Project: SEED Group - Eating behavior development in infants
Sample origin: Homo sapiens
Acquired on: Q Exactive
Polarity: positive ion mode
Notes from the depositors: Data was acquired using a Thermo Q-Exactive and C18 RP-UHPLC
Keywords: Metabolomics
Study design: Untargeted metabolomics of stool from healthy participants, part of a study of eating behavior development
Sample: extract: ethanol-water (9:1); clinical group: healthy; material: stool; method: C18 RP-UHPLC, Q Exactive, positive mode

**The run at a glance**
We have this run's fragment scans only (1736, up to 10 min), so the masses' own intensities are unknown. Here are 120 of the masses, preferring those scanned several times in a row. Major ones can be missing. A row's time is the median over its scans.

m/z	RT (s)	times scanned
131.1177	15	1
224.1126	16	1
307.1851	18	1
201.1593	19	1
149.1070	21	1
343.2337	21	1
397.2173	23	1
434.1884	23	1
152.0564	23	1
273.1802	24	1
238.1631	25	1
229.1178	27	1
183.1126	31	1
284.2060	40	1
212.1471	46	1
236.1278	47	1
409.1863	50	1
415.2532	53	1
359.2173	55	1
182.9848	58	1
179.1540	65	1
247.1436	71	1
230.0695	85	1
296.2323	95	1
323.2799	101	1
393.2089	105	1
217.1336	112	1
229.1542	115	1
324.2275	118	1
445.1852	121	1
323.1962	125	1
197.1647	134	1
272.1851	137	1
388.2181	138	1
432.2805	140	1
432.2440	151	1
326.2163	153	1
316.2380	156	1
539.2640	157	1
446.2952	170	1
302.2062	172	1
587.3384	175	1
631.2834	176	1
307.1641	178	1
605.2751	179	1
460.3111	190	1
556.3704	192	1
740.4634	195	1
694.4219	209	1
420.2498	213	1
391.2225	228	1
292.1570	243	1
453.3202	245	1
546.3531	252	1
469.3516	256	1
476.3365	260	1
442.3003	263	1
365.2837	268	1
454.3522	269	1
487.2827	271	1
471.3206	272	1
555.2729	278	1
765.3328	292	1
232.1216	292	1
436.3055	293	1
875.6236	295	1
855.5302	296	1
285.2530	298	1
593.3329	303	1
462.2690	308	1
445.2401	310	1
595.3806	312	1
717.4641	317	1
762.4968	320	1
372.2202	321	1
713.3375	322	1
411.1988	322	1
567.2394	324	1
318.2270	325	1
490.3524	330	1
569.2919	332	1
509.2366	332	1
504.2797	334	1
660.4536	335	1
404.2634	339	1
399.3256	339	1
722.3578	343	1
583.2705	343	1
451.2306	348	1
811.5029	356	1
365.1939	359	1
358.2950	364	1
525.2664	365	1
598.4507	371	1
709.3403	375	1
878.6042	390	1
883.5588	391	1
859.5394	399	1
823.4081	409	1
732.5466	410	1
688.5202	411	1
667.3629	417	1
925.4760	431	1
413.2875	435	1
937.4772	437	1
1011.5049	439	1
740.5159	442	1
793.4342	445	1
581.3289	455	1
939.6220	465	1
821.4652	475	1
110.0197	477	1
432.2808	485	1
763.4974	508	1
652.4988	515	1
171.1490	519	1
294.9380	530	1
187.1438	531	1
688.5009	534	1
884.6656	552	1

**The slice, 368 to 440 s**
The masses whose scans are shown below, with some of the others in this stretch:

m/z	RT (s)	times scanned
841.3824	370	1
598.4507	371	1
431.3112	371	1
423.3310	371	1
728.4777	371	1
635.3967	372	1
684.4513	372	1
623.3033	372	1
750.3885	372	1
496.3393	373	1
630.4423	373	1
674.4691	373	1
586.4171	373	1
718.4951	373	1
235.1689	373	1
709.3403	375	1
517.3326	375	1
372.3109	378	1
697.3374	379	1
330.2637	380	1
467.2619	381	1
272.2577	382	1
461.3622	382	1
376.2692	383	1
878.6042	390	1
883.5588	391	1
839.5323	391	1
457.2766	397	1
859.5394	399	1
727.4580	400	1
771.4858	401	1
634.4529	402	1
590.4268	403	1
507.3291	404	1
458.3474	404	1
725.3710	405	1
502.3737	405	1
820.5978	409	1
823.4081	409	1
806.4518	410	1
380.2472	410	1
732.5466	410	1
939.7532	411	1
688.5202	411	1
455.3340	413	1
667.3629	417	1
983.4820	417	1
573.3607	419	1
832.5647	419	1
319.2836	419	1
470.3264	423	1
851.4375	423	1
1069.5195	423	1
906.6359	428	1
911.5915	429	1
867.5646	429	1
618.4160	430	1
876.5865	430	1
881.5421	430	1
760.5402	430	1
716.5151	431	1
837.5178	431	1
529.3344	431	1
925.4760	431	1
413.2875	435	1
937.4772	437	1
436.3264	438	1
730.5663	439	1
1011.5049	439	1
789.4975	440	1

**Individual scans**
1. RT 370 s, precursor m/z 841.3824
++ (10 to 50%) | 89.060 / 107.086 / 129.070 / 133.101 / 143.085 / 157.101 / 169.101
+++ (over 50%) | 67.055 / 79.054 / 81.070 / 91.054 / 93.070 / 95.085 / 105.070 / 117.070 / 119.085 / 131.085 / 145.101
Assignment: Fragments with one fitting formula: 169.101 C13H13+, 157.101 C12H13+, 145.101 C11H13+, 143.085 C11H11+, 131.085 C10H11+, 129.070 C10H9+, 119.085 C9H11+, 117.070 C9H9+, 107.086 C8H11+, 105.070 C8H9+, 95.085 C7H11+, 93.070 C7H9+, 91.054 C7H7+, 89.060 C4H9O2+, 81.070 C6H9+, 79.054 C6H7+, 67.055 C5H7+.

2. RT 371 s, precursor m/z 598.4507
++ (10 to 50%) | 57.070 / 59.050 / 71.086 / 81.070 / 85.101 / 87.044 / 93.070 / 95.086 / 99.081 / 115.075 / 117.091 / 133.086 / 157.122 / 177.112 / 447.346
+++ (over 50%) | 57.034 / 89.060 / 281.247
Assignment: Ion C30H64NO10+, likely [M+NH4]+ of C30H60O10; structure open.
Candidates for C30H60O10 [M+NH4]+, with the chance of each:
- C=CCOCC(C)OCC(C)OCC(C)OCC(C)OCC(C)OCC(C)OCC(C)OCC(C)OCC(C)O (in silico), p=7%
- C=CCOC(C)COC(C)COC(C)COC(C)COC(C)COC(C)COC(C)COC(C)COC(C)CO (in silico), p=4%
- other, p=89%
Peak assignments:
- 281.247: C18H33O2+
- 177.112: C8H17O4+
- 157.122: C9H17O2+
- 117.091: C6H13O2+
- 115.075: C6H11O2+
- 99.081: C6H11O+
- 95.086: C7H11+
- 93.070: C7H9+
- 89.060: C4H9O2+
- 87.044: C4H7O2+
- 85.101: C6H13+
- 81.070: C6H9+
- 71.086: C5H11+
- 59.050: C3H7O+
- 57.070: C4H9+
- 57.034: C3H5O+

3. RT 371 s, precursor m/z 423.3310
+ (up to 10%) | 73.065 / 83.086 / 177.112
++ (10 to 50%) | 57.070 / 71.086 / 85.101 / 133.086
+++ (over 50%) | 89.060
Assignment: [M+H]+ of C22H46O7; a weak lead is CCCCCCCCCCOCCOCCOCCOCCOCCOCCO or something close to it. Class: Organooxygen compounds.
Peak assignments:
- 177.112: C8H17O4+
- 89.060: C4H9O2+
- 85.101: C6H13+
- 73.065: C4H9O+
- 71.086: C5H11+
- 57.070: C4H9+

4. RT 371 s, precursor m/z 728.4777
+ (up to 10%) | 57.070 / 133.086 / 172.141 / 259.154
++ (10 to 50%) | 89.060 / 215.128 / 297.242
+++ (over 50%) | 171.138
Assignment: Formula candidates: C35H70NO14+, score 0.59. The first would be C35H66O14 as [M+NH4]+. Under C35H70NO14+: assigned product ions: 297.242 C18H33O3+, 259.154 C13H23O5+, 215.128 C11H19O4+, 171.138 C10H19O2+, 89.060 C4H9O2+, 57.070 C4H9+.

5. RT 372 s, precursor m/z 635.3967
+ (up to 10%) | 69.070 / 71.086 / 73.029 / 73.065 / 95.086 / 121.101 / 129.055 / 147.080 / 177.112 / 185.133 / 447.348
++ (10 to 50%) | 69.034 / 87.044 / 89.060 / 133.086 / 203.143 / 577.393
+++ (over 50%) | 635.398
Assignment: [M+Na]+ of C30H60O12; a weak lead is CCCCCCCCCCOCCOCCOCCOCCOCCOCCOCCOCCOCCOCC(=O)O or something close to it. Class: Carboxylic acids and derivatives. This ion alone may not settle the call.
Peak assignments:
- 635.398: C30H60NaO12+ precursor
- 447.348: C28H47O4+
- 203.143: C14H19O+
- 185.133: C14H17+
- 177.112: C8H17O4+
- 147.080: C10H11O+
- 129.055: C6H9O3+
- 121.101: C9H13+
- 95.086: C7H11+
- 89.060: C4H9O2+
- 87.044: C4H7O2+
- 73.065: C4H9O+
- 73.029: C3H5O2+
- 71.086: C5H11+
- 69.070: C5H9+
- 69.034: C4H5O+

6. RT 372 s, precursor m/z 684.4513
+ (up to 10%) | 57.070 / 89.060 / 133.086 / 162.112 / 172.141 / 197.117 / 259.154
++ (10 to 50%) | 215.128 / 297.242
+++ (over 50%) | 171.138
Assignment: Formula candidates: C33H66NO13+, score 0.58. The first would be C33H62O13 as [M+NH4]+. Under C33H66NO13+: assigned product ions: 297.242 C18H33O3+, 215.128 C11H19O4+, 171.138 C10H19O2+, 89.060 C4H9O2+, 57.070 C4H9+.

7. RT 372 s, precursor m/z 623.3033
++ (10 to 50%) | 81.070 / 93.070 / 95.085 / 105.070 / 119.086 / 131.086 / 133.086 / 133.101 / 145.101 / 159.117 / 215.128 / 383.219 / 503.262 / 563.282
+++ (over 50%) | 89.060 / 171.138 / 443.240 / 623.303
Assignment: Formula candidates: C30H48NaO12+, score 0.30. Precursor loses C2H4O2 to 563.282, C6H12O6 to 443.240. Fragments with one fitting formula: 171.138 C10H19O2+, 159.117 C12H15+, 145.101 C11H13+, 131.086 C10H11+, 119.086 C9H11+, 105.070 C8H9+, 95.085 C7H11+, 93.070 C7H9+, 89.060 C4H9O2+, 81.070 C6H9+.

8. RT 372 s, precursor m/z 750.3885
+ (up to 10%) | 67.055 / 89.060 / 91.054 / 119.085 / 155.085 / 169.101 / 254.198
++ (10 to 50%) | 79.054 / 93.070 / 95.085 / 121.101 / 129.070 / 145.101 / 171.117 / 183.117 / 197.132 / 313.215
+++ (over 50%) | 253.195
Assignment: Formula candidates: C35H60NO16+, score 0.60. The first would be C35H56O16 as [M+NH4]+. Under C35H60NO16+: assigned ions: 313.215 C21H29O2+, 253.195 C19H25+, 197.132 C15H17+, 183.117 C14H15+, 171.117 C13H15+, 169.101 C13H13+, 155.085 C12H11+, 145.101 C11H13+, 129.070 C10H9+, 121.101 C9H13+, 119.085 C9H11+, 95.085 C7H11+, 93.070 C7H9+, 91.054 C7H7+, 89.060 C4H9O2+, 79.054 C6H7+, 67.055 C5H7+.

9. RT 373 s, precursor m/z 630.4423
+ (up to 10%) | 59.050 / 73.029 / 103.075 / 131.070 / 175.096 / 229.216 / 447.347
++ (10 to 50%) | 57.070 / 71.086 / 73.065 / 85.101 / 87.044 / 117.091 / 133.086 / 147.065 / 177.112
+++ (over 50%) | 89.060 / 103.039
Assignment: Comes out with scan 5, and the two masses fit one molecule, C30H60O12, as [M+Na]+ there and [M+NH4]+ here. [M+NH4]+ of C30H60O12; a weak lead is CCCCCCCCCCOCCOCCOCCOCCOCCOCCOCCOCCOCCOCC(=O)O or something close to it. Class: Carboxylic acids and derivatives.
Peak assignments:
- 229.216: C14H29O2+
- 177.112: C8H17O4+
- 175.096: C8H15O4+
- 147.065: C6H11O4+
- 131.070: C6H11O3+
- 117.091: C6H13O2+
- 103.075: C5H11O2+
- 103.039: C4H7O3+
- 89.060: C4H9O2+
- 87.044: C4H7O2+
- 85.101: C6H13+
- 73.065: C4H9O+
- 73.029: C3H5O2+
- 71.086: C5H11+
- 59.050: C3H7O+
- 57.070: C4H9+

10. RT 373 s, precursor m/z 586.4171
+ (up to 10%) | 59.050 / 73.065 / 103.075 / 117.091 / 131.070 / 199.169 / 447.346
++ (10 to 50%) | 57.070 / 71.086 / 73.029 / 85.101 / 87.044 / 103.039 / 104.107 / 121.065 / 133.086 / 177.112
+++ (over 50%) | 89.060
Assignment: [M+NH4]+ of C28H56O11; a weak lead is CCCCCCCCCCOCCOCCOCCOCCOCCOCCOCCOCCOCC(=O)O or something close to it. Class: Carboxylic acids and derivatives.
Peak assignments:
- 199.169: C12H23O2+
- 177.112: C8H17O4+
- 131.070: C6H11O3+
- 121.065: C8H9O+
- 117.091: C6H13O2+
- 103.075: C5H11O2+
- 103.039: C4H7O3+
- 89.060: C4H9O2+
- 87.044: C4H7O2+
- 85.101: C6H13+
- 73.065: C4H9O+
- 73.029: C3H5O2+
- 71.086: C5H11+
- 59.050: C3H7O+
- 57.070: C4H9+

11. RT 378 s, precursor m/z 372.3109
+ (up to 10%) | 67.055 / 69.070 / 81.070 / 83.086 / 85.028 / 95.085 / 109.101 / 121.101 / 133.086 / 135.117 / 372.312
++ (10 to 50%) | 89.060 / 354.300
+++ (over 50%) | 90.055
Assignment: The ion is C21H42NO4+. Class: Carboxylic acids and derivatives.
Peak assignments:
- 372.312: C21H42NO4+ precursor
- 354.300: C21H40NO3+ (H2O lost)
- 135.117: C10H15+
- 121.101: C9H13+
- 109.101: C8H13+
- 95.085: C7H11+
- 90.055: C3H8NO2+
- 85.028: C4H5O2+
- 81.070: C6H9+
- 69.070: C5H9+

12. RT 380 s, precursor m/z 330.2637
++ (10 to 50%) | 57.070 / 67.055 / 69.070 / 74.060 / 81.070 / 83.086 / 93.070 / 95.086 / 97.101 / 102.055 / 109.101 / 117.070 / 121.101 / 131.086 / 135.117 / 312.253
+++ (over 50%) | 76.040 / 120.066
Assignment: Level 3: related to FA 20:4 amide of threonine, with -C6H4 (-76.0313 Da). Ion C18H36NO4+, neutral C18H35NO4. The link is tentative.
Peak assignments:
- 135.117: C10H15+
- 131.086: C10H11+
- 121.101: C9H13+
- 120.066: C4H10NO3+
- 117.070: C9H9+
- 109.101: C8H13+
- 102.055: C4H8NO2+
- 95.086: C7H11+
- 93.070: C7H9+
- 83.086: C6H11+
- 81.070: C6H9+
- 74.060: C3H8NO+
- 69.070: C5H9+
- 67.055: C5H7+
- 57.070: C4H9+

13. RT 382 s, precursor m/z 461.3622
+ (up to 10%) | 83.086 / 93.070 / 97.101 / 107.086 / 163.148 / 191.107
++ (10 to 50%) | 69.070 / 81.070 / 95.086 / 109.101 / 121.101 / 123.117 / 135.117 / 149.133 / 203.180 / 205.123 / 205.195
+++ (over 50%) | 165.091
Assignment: The ion is C29H49O4+. Class: Prenol lipids.
Peak assignments:
- 205.195: C15H25+
- 205.123: C13H17O2+
- 203.180: C15H23+
- 191.107: C12H15O2+
- 165.091: C10H13O2+
- 163.148: C12H19+
- 149.133: C11H17+
- 135.117: C10H15+
- 123.117: C9H15+
- 121.101: C9H13+
- 109.101: C8H13+
- 107.086: C8H11+
- 97.101: C7H13+
- 95.086: C7H11+
- 93.070: C7H9+
- 83.086: C6H11+
- 81.070: C6H9+
- 69.070: C5H9+

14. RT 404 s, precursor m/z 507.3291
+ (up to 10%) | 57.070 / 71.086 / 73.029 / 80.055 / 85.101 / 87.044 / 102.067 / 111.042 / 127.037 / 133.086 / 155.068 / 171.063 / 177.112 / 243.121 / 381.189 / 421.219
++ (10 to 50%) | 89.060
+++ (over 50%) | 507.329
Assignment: Ion C27H48NaO7+, likely [M+Na]+ of C27H48O7; structure open.
Candidates for C27H48O7 [M+Na]+, with the chance of each:
- CCCCCCC(C)(C)c1ccc(OCCOCCOCCOCCOCCOCCO)cc1, p=35%
- CCCCCCCCCc1ccc(OCCOCCOCCOCCOCCOCCO)cc1, p=6%
- other, p=59%
Peak assignments:
- 507.329: C27H48NaO7+ precursor
- 421.219: C21H34NaO7+ (C6H14 lost)
- 381.189: C18H30NaO7+
- 243.121: C10H20NaO5+
- 171.063: C6H12NaO4+
- 155.068: C6H12NaO3+
- 127.037: C4H8NaO3+
- 111.042: C4H8NaO2+
- 87.044: C4H7O2+
- 85.101: C6H13+
- 73.029: C3H5O2+
- 71.086: C5H11+
- 57.070: C4H9+

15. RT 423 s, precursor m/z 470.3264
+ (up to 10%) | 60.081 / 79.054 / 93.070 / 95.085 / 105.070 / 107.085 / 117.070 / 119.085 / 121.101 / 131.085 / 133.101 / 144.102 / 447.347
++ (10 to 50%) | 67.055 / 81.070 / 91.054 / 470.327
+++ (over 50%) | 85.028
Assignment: The ion is C29H44NO4+. Class: Fatty Acyls.
Peak assignments:
- 470.327: C29H44NO4+ precursor
- 144.102: C7H14NO2+
- 131.085: C10H11+
- 119.085: C9H11+
- 117.070: C9H9+
- 107.085: C8H11+
- 105.070: C8H9+
- 95.085: C7H11+
- 93.070: C7H9+
- 91.054: C7H7+
- 85.028: C4H5O2+
- 81.070: C6H9+
- 79.054: C6H7+
- 67.055: C5H7+
- 60.081: C3H10N+

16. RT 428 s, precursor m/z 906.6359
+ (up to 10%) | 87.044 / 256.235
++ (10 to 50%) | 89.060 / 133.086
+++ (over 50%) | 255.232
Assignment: Likely CCCCCCCCCCCCCC(=O)OCCOCCOCCOCCOCCOCCOCCOCCOCCOCCOCCOCCOCCOCCOCCO or a close isomer (C44H88O17, [M+NH4]+). Class: Fatty Acyls.
Peak assignments:
- 255.232: C16H31O2+
- 89.060: C4H9O2+
- 87.044: C4H7O2+

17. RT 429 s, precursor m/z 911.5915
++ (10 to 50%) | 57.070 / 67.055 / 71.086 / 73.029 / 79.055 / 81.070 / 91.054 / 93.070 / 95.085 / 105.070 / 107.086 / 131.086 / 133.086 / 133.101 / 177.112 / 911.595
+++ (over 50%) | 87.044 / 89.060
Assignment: Elutes with scan 16, and the two masses fit one molecule, C44H88O17, as [M+NH4]+ there and [M+Na]+ here. Likely CCCCCCCCCCCCCC(=O)OCCOCCOCCOCCOCCOCCOCCOCCOCCOCCOCCOCCOCCOCCOCCO or a close isomer (C44H88O17, [M+Na]+). Class: Fatty Acyls. This ion alone may not settle the call.
Peak assignments:
- 911.595: C44H88NaO17+ precursor
- 177.112: C8H17O4+
- 131.086: C10H11+
- 107.086: C8H11+
- 105.070: C8H9+
- 95.085: C7H11+
- 93.070: C7H9+
- 91.054: C7H7+
- 89.060: C4H9O2+
- 87.044: C4H7O2+
- 81.070: C6H9+
- 79.055: C6H7+
- 73.029: C3H5O2+
- 71.086: C5H11+
- 67.055: C5H7+
- 57.070: C4H9+

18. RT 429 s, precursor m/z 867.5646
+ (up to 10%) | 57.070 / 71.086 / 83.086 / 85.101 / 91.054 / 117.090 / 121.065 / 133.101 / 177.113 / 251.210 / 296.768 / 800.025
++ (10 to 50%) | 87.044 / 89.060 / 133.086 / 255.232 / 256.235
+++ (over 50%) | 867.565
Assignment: [M+Na]+ of C42H84O16; a weak lead is CCCCCCCCCCCCCC(=O)OCCOCCOCCOCCOCCOCCOCCOCCOCCOCCOCCOCCOCCOCCO or something close to it. This ion alone may not settle the call.
Peak assignments:
- 867.565: C42H84NaO16+ precursor
- 255.232: C16H31O2+
- 177.113: C8H17O4+
- 121.065: C8H9O+
- 117.090: C6H13O2+
- 91.054: C7H7+
- 89.060: C4H9O2+
- 87.044: C4H7O2+
- 85.101: C6H13+
- 83.086: C6H11+
- 71.086: C5H11+
- 57.070: C4H9+

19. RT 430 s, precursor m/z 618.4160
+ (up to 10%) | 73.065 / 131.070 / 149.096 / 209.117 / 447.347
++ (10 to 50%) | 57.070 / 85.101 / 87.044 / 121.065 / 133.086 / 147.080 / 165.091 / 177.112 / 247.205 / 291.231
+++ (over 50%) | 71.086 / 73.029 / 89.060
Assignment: Fragments with one fitting formula: 165.091 C10H13O2+, 149.096 C10H13O+, 131.070 C6H11O3+, 121.065 C8H9O+, 89.060 C4H9O2+, 87.044 C4H7O2+, 85.101 C6H13+, 73.065 C4H9O+, 73.029 C3H5O2+, 71.086 C5H11+, 57.070 C4H9+.

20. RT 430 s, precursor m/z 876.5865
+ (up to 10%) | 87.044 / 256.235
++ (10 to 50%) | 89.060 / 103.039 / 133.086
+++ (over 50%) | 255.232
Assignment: Fragments with one fitting formula: 103.039 C4H7O3+, 89.060 C4H9O2+, 87.044 C4H7O2+.

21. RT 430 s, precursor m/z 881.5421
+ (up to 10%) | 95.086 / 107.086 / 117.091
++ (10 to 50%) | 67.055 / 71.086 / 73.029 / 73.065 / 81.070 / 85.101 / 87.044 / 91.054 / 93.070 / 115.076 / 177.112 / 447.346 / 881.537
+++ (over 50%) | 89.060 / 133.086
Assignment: Fragments with one fitting formula: 117.091 C6H13O2+, 115.076 C6H11O2+, 107.086 C8H11+, 95.086 C7H11+, 93.070 C7H9+, 91.054 C7H7+, 89.060 C4H9O2+, 87.044 C4H7O2+, 85.101 C6H13+, 81.070 C6H9+, 73.065 C4H9O+, 73.029 C3H5O2+, 71.086 C5H11+, 67.055 C5H7+.

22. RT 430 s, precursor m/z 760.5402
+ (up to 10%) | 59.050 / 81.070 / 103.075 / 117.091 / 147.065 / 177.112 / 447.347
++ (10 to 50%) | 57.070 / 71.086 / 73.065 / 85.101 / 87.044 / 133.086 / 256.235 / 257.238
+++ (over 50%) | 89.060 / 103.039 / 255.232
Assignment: Ion C37H78NO14+, likely [M+NH4]+ of C37H74O14; structure open. Class: Carboxylic acids and derivatives. This scan alone may not settle the call.
Candidates for C37H74O14 [M+NH4]+, with the chance of each:
- CCCCCCCCCCCCCOCCOCCOCCOCCOCCOCCOCCOCCOCCOCCOCCOCC(=O)O, p=46%
- other, p=54%
Peak assignments:
- 255.232: C16H31O2+
- 177.112: C8H17O4+
- 147.065: C6H11O4+
- 117.091: C6H13O2+
- 103.075: C5H11O2+
- 103.039: C4H7O3+
- 89.060: C4H9O2+
- 87.044: C4H7O2+
- 85.101: C6H13+
- 81.070: C6H9+
- 73.065: C4H9O+
- 71.086: C5H11+
- 59.050: C3H7O+
- 57.070: C4H9+

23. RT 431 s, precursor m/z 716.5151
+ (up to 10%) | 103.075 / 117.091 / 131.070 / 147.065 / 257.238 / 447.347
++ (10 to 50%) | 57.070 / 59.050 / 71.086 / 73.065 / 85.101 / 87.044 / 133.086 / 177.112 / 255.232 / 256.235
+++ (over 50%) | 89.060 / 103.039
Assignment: Ion C35H74NO13+, likely [M+NH4]+ of C35H70O13; structure open.
Candidates for C35H70O13 [M+NH4]+, with the chance of each:
- CCCCCCCCCCCCCOCCOCCOCCOCCOCCOCCOCCOCCOCCOCCOCC(=O)O, p=49%
- other, p=51%
Peak assignments:
- 255.232: C16H31O2+
- 177.112: C8H17O4+
- 147.065: C6H11O4+
- 131.070: C6H11O3+
- 117.091: C6H13O2+
- 103.075: C5H11O2+
- 103.039: C4H7O3+
- 89.060: C4H9O2+
- 87.044: C4H7O2+
- 85.101: C6H13+
- 73.065: C4H9O+
- 71.086: C5H11+
- 59.050: C3H7O+
- 57.070: C4H9+

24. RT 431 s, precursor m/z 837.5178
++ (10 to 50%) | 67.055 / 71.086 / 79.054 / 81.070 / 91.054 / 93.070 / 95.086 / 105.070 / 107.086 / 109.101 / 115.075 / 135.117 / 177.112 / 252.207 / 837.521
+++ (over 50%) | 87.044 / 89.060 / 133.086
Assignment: Ion C40H78NaO16+, likely [M+Na]+ of C40H78O16; structure open. This ion alone may not settle the call.
Peak assignments:
- 837.521: C40H78NaO16+ precursor
- 177.112: C8H17O4+
- 135.117: C10H15+
- 115.075: C6H11O2+
- 109.101: C8H13+
- 107.086: C8H11+
- 105.070: C8H9+
- 95.086: C7H11+
- 93.070: C7H9+
- 91.054: C7H7+
- 89.060: C4H9O2+
- 87.044: C4H7O2+
- 81.070: C6H9+
- 79.054: C6H7+
- 71.086: C5H11+
- 67.055: C5H7+

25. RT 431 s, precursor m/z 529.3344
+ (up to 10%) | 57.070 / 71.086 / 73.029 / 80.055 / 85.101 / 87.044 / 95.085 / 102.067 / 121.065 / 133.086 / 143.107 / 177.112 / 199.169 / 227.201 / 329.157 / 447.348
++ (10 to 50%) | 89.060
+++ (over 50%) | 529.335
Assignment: Ion C26H50NaO9+, likely [M+Na]+ of C26H50O9; structure open.
Candidates for C26H50O9 [M+Na]+, with the chance of each:
- CCCCCCCCCCCC(=O)OCCOCC(OCCO)C1OCC(OCC)C1OCCO (in silico), p=11%
- CCCCCCCCCCCC(=O)OCCOCCOCCOCCOCCOCCOC(C)=O, p=3%
- CCCCCCCCCCCC(=O)OCC(COCC(O)COCC(O)CO)OC(=O)CCCC, p=3%
- other, p=83%
Peak assignments:
- 529.335: C26H50NaO9+ precursor
- 329.157: C14H26NaO7+
- 227.201: C14H27O2+
- 199.169: C12H23O2+
- 177.112: C8H17O4+
- 143.107: C8H15O2+
- 121.065: C8H9O+
- 95.085: C7H11+
- 89.060: C4H9O2+
- 87.044: C4H7O2+
- 85.101: C6H13+
- 73.029: C3H5O2+
- 71.086: C5H11+
- 57.070: C4H9+

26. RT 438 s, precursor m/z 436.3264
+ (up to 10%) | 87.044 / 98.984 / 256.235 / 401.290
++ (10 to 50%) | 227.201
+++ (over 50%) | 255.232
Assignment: Ion C22H46NO7+, likely [M+NH4]+ of C22H42O7; structure open.
Candidates for C22H42O7 [M+NH4]+, with the chance of each:
- CCCCCCCCCCCCCC(=O)OCCOCCOCCOCC(=O)O (in silico), p=16%
- 2-[2-[2-(2-acetyloxyethoxy)ethoxy]ethoxy]ethyl dodecanoate, CCCCCCCCCCCC(=O)OCCOCCOCCOCCOC(C)=O, p=9%
- other, p=75%
Peak assignments:
- 401.290: C22H41O6+ (H2O + NH3 lost)
- 255.232: C16H31O2+
- 227.201: C14H27O2+
- 87.044: C4H7O2+

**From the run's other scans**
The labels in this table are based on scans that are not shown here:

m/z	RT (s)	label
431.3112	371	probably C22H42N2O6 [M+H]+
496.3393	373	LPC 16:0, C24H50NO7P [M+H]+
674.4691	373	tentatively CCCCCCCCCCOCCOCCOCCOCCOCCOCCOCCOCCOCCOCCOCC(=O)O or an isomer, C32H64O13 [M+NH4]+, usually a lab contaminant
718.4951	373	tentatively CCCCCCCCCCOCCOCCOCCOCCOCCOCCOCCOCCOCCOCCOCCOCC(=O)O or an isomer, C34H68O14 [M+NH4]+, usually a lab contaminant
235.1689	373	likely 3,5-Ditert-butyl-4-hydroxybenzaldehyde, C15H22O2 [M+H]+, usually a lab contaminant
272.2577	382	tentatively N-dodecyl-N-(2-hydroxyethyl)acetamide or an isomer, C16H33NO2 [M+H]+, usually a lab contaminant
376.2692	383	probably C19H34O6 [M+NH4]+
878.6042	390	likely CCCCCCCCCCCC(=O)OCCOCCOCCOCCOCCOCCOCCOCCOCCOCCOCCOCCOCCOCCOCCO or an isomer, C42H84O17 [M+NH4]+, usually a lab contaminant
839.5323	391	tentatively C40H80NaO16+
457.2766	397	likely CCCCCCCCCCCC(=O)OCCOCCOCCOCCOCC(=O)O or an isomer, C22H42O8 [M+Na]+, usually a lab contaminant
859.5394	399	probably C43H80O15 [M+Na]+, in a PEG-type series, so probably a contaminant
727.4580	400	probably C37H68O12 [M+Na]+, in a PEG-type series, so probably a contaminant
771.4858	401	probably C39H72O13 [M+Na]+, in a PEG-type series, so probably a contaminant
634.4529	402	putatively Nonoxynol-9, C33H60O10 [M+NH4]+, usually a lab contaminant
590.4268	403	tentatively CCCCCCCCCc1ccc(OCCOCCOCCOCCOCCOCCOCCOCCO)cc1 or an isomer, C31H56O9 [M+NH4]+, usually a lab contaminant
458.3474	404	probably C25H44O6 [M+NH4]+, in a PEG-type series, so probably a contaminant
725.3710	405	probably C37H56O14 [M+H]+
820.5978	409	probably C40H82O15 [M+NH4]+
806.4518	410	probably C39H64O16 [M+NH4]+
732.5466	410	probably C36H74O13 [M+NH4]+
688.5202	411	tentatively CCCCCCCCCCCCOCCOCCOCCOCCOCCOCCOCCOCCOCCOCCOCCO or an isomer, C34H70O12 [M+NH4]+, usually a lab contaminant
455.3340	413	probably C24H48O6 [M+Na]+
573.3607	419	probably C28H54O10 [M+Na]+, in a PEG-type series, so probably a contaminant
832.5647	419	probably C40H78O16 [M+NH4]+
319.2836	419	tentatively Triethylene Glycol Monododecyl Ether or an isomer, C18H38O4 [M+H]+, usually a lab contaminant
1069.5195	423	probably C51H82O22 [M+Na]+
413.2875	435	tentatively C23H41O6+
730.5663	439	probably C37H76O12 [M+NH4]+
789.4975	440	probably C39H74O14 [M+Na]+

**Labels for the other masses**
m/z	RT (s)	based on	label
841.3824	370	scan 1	unknown
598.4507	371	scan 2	probably C30H60O10 [M+NH4]+
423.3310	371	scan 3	tentatively CCCCCCCCCCOCCOCCOCCOCCOCCOCCO or an isomer, C22H46O7 [M+H]+, usually a lab contaminant
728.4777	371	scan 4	unknown
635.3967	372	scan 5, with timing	probably [M+Na]+ of the molecule that gives 630.4423 (C30H60O12), usually a lab contaminant
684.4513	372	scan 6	unknown
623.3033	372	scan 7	unknown
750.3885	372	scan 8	unknown
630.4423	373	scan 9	tentatively CCCCCCCCCCOCCOCCOCCOCCOCCOCCOCCOCCOCCOCC(=O)O or an isomer, C30H60O12 [M+NH4]+, usually a lab contaminant
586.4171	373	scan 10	tentatively CCCCCCCCCCOCCOCCOCCOCCOCCOCCOCCOCCOCC(=O)O or an isomer, C28H56O11 [M+NH4]+, usually a lab contaminant
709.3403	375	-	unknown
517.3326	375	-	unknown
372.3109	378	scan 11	C21H42NO4+
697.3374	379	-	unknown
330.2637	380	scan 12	C18H36NO4+
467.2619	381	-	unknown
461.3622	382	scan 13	C29H49O4+
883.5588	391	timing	probably [M+Na]+ of the molecule that gives 878.6042 (C42H84O17), usually a lab contaminant
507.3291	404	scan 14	probably C27H48O7 [M+Na]+
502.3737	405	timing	probably [M+NH4]+ of the molecule that gives 507.3291 (C27H48O7)
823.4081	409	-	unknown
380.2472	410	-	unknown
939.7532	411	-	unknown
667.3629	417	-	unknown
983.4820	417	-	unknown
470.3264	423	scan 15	C29H44NO4+
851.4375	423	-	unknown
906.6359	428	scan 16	likely CCCCCCCCCCCCCC(=O)OCCOCCOCCOCCOCCOCCOCCOCCOCCOCCOCCOCCOCCOCCOCCO or an isomer, C44H88O17 [M+NH4]+, usually a lab contaminant
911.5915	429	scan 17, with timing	probably [M+Na]+ of the molecule that gives 906.6359 (C44H88O17), usually a lab contaminant
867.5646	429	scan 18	tentatively CCCCCCCCCCCCCC(=O)OCCOCCOCCOCCOCCOCCOCCOCCOCCOCCOCCOCCOCCOCCO or an isomer, C42H84O16 [M+Na]+, usually a lab contaminant
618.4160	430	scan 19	unknown
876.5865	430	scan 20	unknown
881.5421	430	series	likely a PEG-type polymer or detergent, in a series with steps of C2H4O
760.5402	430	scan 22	probably C37H74O14 [M+NH4]+
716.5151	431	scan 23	probably C35H70O13 [M+NH4]+
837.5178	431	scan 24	probably C40H78O16 [M+Na]+, in a PEG-type series, so probably a contaminant
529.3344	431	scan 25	probably C26H50O9 [M+Na]+, in a PEG-type series, so probably a contaminant
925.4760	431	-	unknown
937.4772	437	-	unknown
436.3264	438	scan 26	probably C22H42O7 [M+NH4]+
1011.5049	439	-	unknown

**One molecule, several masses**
- At 373 s, 2 masses probably come from one molecule, tentatively CCCCCCCCCCOCCOCCOCCOCCOCCOCCOCCOCCOCCOCC(=O)O or an isomer (C30H60O12), usually a lab contaminant: 630.4423 [M+NH4]+ and 635.3967 [M+Na]+.
- At 390 s, 2 masses probably come from one molecule, likely CCCCCCCCCCCC(=O)OCCOCCOCCOCCOCCOCCOCCOCCOCCOCCOCCOCCOCCOCCOCCO or an isomer (C42H84O17), usually a lab contaminant: 878.6042 [M+NH4]+ and 883.5588 [M+Na]+.
- At 404 s, 2 masses probably come from one molecule, C27H48O7: 507.3291 [M+Na]+ and 502.3737 [M+NH4]+.
- At 428 s, 2 masses probably come from one molecule, likely CCCCCCCCCCCCCC(=O)OCCOCCOCCOCCOCCOCCOCCOCCOCCOCCOCCOCCOCCOCCOCCO or an isomer (C44H88O17), usually a lab contaminant: 906.6359 [M+NH4]+ and 911.5915 [M+Na]+.